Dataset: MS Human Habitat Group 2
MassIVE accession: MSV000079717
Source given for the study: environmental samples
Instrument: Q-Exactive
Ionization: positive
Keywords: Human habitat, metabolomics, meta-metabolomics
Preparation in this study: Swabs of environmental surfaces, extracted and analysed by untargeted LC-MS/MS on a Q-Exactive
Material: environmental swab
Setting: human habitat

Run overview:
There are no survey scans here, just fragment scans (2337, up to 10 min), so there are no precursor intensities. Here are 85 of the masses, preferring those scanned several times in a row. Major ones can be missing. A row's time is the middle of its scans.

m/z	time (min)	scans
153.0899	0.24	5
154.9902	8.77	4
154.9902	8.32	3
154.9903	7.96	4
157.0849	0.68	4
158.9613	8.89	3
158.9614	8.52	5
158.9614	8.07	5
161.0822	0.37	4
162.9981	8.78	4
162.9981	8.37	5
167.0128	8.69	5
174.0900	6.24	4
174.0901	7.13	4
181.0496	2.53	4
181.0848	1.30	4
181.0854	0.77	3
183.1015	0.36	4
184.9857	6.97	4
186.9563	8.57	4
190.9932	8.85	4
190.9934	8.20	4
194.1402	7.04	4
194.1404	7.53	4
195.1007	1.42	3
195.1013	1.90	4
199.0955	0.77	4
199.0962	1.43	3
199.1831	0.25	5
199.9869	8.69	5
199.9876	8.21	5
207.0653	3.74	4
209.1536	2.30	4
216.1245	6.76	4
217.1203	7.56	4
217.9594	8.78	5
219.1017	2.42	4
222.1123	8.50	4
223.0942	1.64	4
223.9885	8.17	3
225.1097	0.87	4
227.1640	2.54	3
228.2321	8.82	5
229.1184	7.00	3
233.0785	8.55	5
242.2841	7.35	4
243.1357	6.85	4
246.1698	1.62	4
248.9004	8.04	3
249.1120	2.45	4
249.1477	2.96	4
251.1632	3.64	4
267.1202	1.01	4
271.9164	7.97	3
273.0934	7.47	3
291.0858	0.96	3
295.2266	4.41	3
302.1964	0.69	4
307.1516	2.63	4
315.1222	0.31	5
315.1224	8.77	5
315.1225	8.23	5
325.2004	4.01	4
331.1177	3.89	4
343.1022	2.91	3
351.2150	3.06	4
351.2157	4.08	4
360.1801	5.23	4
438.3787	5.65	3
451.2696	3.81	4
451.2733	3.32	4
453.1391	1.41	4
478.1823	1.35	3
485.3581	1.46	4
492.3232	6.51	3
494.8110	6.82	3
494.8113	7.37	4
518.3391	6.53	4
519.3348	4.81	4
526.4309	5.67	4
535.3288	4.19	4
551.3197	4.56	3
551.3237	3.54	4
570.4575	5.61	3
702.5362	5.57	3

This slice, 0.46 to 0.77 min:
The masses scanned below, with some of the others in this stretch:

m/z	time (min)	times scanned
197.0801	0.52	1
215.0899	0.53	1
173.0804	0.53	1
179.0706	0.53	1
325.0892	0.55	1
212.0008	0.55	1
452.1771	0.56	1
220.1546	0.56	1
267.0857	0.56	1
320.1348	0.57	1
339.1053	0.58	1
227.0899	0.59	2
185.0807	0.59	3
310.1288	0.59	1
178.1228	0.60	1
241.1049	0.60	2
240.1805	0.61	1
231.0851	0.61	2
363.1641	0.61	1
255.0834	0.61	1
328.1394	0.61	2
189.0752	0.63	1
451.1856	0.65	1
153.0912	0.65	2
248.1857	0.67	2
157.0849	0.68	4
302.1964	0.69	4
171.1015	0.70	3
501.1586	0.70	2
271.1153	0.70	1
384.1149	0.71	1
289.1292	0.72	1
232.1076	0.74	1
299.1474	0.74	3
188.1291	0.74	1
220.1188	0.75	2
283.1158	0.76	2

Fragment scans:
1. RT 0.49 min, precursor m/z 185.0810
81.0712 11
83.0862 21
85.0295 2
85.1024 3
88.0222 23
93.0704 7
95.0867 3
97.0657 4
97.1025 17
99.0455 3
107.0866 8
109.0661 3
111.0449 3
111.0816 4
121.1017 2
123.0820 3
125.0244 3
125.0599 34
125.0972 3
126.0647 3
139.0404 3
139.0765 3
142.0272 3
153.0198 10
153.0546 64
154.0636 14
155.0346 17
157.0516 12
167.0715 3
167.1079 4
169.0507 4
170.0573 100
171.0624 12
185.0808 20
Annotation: C9H13O4+; most likely C9H12O4 as [M+H]+. No structure assigned. Class: Phenols.
Peak formulas, by exact mass:
185.0808 = precursor
170.0573 = C8H10O4+•
155.0346 = C7H7O4+ (loss of C2H6)
153.0546 = C8H9O3+ (loss of CH4O)
125.0599 = C7H9O2+ (loss of C2H4O2)
107.0866 = C8H11+ (loss of CH2O4)
93.0704 = C7H9+ (loss of C2H4O4)
83.0862 = C6H11+ (loss of C3H2O4)

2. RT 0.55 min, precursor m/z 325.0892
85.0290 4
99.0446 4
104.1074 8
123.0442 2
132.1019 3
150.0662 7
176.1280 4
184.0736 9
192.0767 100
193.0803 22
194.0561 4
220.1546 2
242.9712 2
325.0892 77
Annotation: Best ion formula, uncertain: C13H18NaO8+.
Peak formulas, by exact mass:
325.0892 = precursor
99.0446 = C5H7O2+
85.0290 = C4H5O2+

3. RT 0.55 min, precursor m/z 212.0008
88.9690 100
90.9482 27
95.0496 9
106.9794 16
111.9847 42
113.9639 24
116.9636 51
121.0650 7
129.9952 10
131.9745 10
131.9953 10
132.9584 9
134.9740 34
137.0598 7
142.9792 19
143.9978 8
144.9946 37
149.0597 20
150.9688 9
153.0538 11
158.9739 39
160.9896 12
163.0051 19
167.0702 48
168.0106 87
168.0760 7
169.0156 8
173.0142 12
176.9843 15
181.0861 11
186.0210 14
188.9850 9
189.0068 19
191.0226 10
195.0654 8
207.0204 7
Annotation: Probably not a sample metabolite as such: iron adduct ion, FeC7H10NO3+.

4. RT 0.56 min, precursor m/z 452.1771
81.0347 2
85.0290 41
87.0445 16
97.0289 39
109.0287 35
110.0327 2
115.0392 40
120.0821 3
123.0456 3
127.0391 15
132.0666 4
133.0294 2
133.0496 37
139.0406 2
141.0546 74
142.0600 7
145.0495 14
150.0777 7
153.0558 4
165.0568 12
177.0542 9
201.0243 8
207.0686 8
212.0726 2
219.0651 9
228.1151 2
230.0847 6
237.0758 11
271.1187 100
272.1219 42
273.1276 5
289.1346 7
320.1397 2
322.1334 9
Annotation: [M+NH4]+ of C18H26O12; a weak lead is COc1cc(OC2OC(COC3OCC(O)(CO)C3O)C(O)C(O)C2O)ccc1O or something close to it.
Peak formulas, by exact mass:
271.1187 = C13H19O6+ (loss of C5H11NO6)
237.0758 = C12H13O5+
219.0651 = C12H11O4+
177.0542 = C10H9O3+
165.0568 = C12H7N+•
145.0495 = C6H9O4+
141.0546 = C7H9O3+
133.0496 = C5H9O4+
127.0391 = C6H7O3+
115.0392 = C5H7O3+
109.0287 = C6H5O2+
97.0289 = C5H5O2+
87.0445 = C4H7O2+
85.0290 = C4H5O2+

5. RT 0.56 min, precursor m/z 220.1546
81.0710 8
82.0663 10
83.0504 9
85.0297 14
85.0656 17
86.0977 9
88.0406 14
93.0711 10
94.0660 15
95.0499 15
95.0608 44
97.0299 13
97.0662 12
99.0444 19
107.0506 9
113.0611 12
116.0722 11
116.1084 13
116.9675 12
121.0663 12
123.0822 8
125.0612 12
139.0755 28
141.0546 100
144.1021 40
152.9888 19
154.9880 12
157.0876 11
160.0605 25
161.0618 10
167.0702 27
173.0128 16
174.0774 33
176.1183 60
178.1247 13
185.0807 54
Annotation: Best ion formula, uncertain: C10H22NO4+. This ion alone may not settle the call. Much of the strong signal is not assigned to this ion.

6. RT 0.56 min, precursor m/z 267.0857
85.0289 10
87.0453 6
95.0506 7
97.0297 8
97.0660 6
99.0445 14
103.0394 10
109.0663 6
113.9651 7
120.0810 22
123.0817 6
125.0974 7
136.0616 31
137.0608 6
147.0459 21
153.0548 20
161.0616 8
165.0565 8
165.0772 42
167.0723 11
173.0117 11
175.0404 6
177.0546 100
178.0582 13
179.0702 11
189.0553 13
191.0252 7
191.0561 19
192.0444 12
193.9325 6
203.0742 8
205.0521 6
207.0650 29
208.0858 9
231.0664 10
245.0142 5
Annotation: Neutral losses: C2H4O2 to 207.0650. Low-mass fragments fit 153.0548 C8H9O3+, 120.0810 C8H10N+, 103.0394 C4H7O3+, 99.0445 C5H7O2+, 85.0289 C4H5O2+. Possible markers: 120.0810 (phenylalanine immonium). Formula: undetermined. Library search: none.

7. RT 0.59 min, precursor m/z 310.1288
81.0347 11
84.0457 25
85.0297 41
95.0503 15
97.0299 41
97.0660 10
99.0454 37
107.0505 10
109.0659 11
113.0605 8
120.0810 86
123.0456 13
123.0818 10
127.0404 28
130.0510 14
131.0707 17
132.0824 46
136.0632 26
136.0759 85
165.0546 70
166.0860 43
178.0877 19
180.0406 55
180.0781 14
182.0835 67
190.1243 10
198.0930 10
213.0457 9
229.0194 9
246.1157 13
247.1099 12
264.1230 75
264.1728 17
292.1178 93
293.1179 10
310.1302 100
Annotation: The ion is C15H20NO6+. This scan alone may not settle the call.

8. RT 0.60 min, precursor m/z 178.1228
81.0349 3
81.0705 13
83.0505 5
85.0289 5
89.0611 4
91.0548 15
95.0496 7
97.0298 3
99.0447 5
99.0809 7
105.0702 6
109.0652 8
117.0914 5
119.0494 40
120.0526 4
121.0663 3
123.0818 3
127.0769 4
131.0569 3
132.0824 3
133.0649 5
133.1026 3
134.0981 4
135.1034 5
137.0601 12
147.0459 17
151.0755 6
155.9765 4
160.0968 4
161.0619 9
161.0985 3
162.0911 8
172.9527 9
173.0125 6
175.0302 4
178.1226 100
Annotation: C11H16NO+; most likely C11H15NO as [M+H]+. No structure assigned.
Peak formulas, by exact mass:
178.1226 = precursor
162.0911 = C10H12NO+ (loss of CH4)
135.1034 = C9H13N+•
133.0649 = C9H9O+ (loss of C2H7N)
119.0494 = C8H7O+ (loss of C3H9N)
109.0652 = C7H9O+ (loss of C4H7N)
105.0702 = C8H9+ (loss of C3H7NO)
99.0809 = C6H11O+ (loss of C5H5N)
95.0496 = C6H7O+ (loss of C5H9N)
91.0548 = C7H7+ (loss of C4H9NO)
81.0705 = C6H9+ (loss of C5H7NO)

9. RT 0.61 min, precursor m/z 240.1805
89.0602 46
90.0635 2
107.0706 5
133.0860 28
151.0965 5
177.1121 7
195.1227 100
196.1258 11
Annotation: Likely 3,6,9,12-Tetraoxatetradecan-1-ol, CCOCCOCCOCCOCCO (C10H22O5, [M+NH4]+). Class: Organooxygen compounds.
Chance of each structure for C10H22O5 [M+NH4]+:
3,6,9,12-Tetraoxatetradecan-1-ol, CCOCCOCCOCCOCCO, p=73%
other, p=27%
Peak formulas, by exact mass:
195.1227 = C8H19O5+ (loss of C2H7N)
177.1121 = C8H17O4+
151.0965 = C6H15O4+ from *OCCOCCOCCO
107.0706 = C4H11O3+ from *OCCOCCO
89.0602 = C4H9O2+

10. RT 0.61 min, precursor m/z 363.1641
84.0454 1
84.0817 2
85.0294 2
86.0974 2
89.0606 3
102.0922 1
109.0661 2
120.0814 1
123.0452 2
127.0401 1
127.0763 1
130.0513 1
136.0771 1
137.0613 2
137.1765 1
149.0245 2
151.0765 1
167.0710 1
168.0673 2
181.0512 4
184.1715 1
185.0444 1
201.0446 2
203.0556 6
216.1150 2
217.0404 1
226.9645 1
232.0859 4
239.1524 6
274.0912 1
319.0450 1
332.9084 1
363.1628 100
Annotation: Low-mass fragments fit 167.0710 C9H11O3+, 120.0814 C8H10N+. Possible markers: 120.0814 (phenylalanine immonium). Formula: undetermined. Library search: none.

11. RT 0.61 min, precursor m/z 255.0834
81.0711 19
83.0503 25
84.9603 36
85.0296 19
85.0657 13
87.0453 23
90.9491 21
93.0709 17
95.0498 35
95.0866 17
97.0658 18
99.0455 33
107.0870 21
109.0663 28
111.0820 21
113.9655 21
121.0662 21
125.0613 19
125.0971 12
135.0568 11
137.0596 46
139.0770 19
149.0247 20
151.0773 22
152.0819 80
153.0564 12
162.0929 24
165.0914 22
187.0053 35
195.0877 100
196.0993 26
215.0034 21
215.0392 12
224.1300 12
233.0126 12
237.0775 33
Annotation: Low-mass fragments fit 152.0819 C7H10N3O+, 95.0498 C6H7O+. Formula: undetermined. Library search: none.

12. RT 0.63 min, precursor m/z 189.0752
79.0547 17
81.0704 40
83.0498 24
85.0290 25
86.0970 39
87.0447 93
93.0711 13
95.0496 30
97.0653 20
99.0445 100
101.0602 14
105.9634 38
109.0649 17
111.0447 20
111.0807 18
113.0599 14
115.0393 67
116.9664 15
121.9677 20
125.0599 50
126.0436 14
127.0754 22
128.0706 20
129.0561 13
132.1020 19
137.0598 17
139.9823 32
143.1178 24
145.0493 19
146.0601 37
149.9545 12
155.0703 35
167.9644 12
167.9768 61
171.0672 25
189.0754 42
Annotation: Neutral losses: CH2O2 + H2O to 125.0599. Low-mass fragments fit 155.0703 C8H11O3+, 128.0706 C6H10NO2+, 127.0754 C7H11O2+, 125.0599 C7H9O2+, 115.0393 C5H7O3+, 113.0599 C6H9O2+, 111.0807 C7H11O+, 111.0447 C6H7O2+, 109.0649 C7H9O+, 101.0602 C5H9O2+, 99.0445 C5H7O2+, 97.0653 C6H9O+, 95.0496 C6H7O+, 87.0447 C4H7O2+, 85.0290 C4H5O2+, 83.0498 C5H7O+, 81.0704 C6H9+, 79.0547 C6H7+. Formula: undetermined. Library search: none.

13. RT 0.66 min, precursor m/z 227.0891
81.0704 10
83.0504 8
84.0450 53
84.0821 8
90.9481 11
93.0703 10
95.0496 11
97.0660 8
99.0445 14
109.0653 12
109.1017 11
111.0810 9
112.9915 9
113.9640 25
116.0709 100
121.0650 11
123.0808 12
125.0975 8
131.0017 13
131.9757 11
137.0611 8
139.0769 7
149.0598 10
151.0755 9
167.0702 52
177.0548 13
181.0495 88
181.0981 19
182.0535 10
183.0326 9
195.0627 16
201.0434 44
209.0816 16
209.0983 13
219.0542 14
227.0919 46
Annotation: Best ion formula, uncertain: C11H15O5+. Much of the strong signal is not assigned to this ion.

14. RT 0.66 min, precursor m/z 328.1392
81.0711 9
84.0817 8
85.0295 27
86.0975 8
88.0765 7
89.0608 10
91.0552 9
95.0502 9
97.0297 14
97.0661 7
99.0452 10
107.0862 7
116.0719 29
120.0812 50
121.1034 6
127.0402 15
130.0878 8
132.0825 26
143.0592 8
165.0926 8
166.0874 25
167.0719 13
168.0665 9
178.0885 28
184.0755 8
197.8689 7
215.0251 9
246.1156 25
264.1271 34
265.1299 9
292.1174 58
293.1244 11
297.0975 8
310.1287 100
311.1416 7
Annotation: C15H22NO7+; most likely C15H21NO7 as [M+H]+. No structure assigned. Class: Carboxylic acids and derivatives.
Chance of each structure for C15H21NO7 [M+H]+:
O=CC(NC(Cc1ccccc1)C(=O)O)C(O)C(O)C(O)CO, p=14%
other, p=86%
Peak formulas, by exact mass:
310.1287 = C15H20NO6+ (loss of H2O)
297.0975 = C14H17O7+ (loss of CH5N)
292.1174 = C15H18NO5+ (loss of 2 H2O)
184.0755 = C12H10NO+
168.0665 = C8H10NO3+ (loss of C7H12O4)
166.0874 = C9H12NO2+ (loss of C6H10O5)
120.0812 = C8H10N+
107.0862 = C8H11+
95.0502 = C6H7O+
91.0552 = C7H7+
89.0608 = C4H9O2+
88.0765 = C4H10NO+
86.0975 = C5H12N+
84.0817 = C5H10N+

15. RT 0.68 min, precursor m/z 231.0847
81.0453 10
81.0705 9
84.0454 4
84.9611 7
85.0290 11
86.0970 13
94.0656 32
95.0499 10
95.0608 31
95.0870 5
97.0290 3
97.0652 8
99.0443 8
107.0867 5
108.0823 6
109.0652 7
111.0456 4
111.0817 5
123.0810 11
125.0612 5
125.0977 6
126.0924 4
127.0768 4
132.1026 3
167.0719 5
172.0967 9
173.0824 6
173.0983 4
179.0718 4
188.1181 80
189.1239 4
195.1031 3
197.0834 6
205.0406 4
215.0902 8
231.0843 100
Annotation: Low-mass fragments fit 109.0652 C7H9O+, 99.0443 C5H7O2+, 97.0652 C6H9O+, 95.0608 C5H7N2+, 95.0499 C6H7O+, 94.0656 C6H8N+, 81.0705 C6H9+, 81.0453 C4H5N2+. Formula: undetermined. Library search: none.

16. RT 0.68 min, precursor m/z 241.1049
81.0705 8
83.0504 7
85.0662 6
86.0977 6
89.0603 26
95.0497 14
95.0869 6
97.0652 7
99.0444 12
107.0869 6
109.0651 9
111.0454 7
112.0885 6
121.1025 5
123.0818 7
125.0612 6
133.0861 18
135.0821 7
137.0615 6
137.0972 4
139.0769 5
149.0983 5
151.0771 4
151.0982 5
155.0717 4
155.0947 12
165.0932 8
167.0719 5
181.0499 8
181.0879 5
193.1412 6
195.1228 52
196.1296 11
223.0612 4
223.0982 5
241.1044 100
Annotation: Low-mass fragments fit 151.0982 C7H11N4+, 133.0861 C6H13O3+, 99.0444 C5H7O2+, 97.0652 C6H9O+, 89.0603 C4H9O2+, 81.0705 C6H9+. Possible markers: 133.0861 (polyethylene glycol unit), 89.0603 (polyethylene glycol unit). Formula: undetermined. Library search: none.

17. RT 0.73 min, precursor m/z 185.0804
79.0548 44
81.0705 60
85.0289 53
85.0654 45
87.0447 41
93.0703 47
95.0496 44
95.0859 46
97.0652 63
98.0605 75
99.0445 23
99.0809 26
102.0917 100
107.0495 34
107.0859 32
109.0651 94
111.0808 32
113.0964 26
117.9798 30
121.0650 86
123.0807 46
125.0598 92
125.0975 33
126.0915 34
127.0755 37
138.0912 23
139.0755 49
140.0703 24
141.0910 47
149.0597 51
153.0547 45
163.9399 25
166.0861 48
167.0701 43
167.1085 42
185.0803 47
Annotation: C9H13O4+; most likely C9H12O4 as [M+H]+. No structure assigned.
Chance of each structure for C9H12O4 [M+H]+:
Vanylglycol, COc1cc(C(O)CO)ccc1O, p=16%
other, p=84%
Peak formulas, by exact mass:
185.0803 = precursor
167.0701 = C9H11O3+ (loss of H2O)
153.0547 = C8H9O3+ (loss of CH4O)
149.0597 = C9H9O2+ (loss of 2 H2O)
141.0910 = C8H13O2+ (loss of CO2)
139.0755 = C8H11O2+ (loss of CH2O2)
127.0755 = C7H11O2+ (loss of C2H2O2)
125.0598 = C7H9O2+ (loss of C2H4O2)
121.0650 = C8H9O+ (loss of CH2O2 + H2O)
113.0964 = C7H13O+ (loss of C2O3)
111.0808 = C7H11O+ (loss of C2H2O3)
109.0651 = C7H9O+ (loss of C2H4O3)
107.0859 = C8H11+ (loss of CH2O4)
107.0495 = C7H7O+ (loss of C2H6O3)
99.0809 = C6H11O+ (loss of C3H2O3)
99.0445 = C5H7O2+ (loss of C4H6O2)
97.0652 = C6H9O+ (loss of C3H4O3)
95.0859 = C7H11+ (loss of C2H2O4)
95.0496 = C6H7O+ (loss of C3H6O3)
93.0703 = C7H9+ (loss of C2H4O4)
87.0447 = C4H7O2+ (loss of C5H6O2)
85.0654 = C5H9O+ (loss of C4H4O3)
85.0289 = C4H5O2+ (loss of C5H8O2)
81.0705 = C6H9+ (loss of C3H4O4)
79.0548 = C6H7+ (loss of C3H6O4)

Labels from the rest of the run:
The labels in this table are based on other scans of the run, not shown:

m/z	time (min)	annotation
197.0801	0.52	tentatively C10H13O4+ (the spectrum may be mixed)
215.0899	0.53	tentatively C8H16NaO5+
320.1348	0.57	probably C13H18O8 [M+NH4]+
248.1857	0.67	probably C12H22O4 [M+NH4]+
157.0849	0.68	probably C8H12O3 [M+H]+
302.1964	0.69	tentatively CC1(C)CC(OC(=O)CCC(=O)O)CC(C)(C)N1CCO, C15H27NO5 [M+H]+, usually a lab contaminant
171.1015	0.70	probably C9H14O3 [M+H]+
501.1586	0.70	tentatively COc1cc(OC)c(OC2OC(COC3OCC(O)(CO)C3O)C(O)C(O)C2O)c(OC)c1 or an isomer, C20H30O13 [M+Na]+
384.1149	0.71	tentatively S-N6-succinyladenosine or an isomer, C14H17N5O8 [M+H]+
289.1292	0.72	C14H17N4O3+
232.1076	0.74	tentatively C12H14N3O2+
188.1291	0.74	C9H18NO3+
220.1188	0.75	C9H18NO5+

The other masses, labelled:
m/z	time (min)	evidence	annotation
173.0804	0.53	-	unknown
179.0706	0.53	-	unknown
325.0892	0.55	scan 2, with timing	probably [M+Na]+ of the molecule that gives 320.1348 (C13H18O8)
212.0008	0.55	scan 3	probably an iron adduct ion
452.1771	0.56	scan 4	tentatively COc1cc(OC2OC(COC3OCC(O)(CO)C3O)C(O)C(O)C2O)ccc1O or an isomer, C18H26O12 [M+NH4]+
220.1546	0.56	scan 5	tentatively C10H22NO4+ (the spectrum may be mixed)
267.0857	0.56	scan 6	unknown
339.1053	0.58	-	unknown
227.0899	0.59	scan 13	tentatively C11H15O5+ (the spectrum may be mixed)
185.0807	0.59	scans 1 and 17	probably C9H12O4 [M+H]+
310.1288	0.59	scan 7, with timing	probably [M+H-H2O]+ of the molecule that gives 328.1394 (C15H21NO7)
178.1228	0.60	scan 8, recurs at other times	probably C11H15NO [M+H]+ (perhaps background, or a peak's tail)
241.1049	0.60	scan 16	unknown
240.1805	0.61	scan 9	likely 3,6,9,12-Tetraoxatetradecan-1-ol, C10H22O5 [M+NH4]+, usually a lab contaminant
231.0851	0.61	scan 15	unknown
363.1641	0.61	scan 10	unknown
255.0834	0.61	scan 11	unknown
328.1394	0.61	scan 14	probably C15H21NO7 [M+H]+
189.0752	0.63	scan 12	unknown
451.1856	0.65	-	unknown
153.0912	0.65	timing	probably [M+H-H2O]+ of the molecule that gives 171.1015 (C9H14O3)
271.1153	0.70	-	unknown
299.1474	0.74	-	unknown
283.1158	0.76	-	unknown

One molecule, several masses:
- At 0.57 min, 2 masses probably come from one molecule, C13H18O8: 320.1348 [M+NH4]+ and 325.0892 [M+Na]+.
- At 0.61 min, 2 masses probably come from one molecule, C15H21NO7: 328.1394 [M+H]+ and 310.1288 [M+H-H2O]+.
- At 0.70 min, 2 masses probably come from one molecule, C9H14O3: 171.1015 [M+H]+ and 153.0912 [M+H-H2O]+.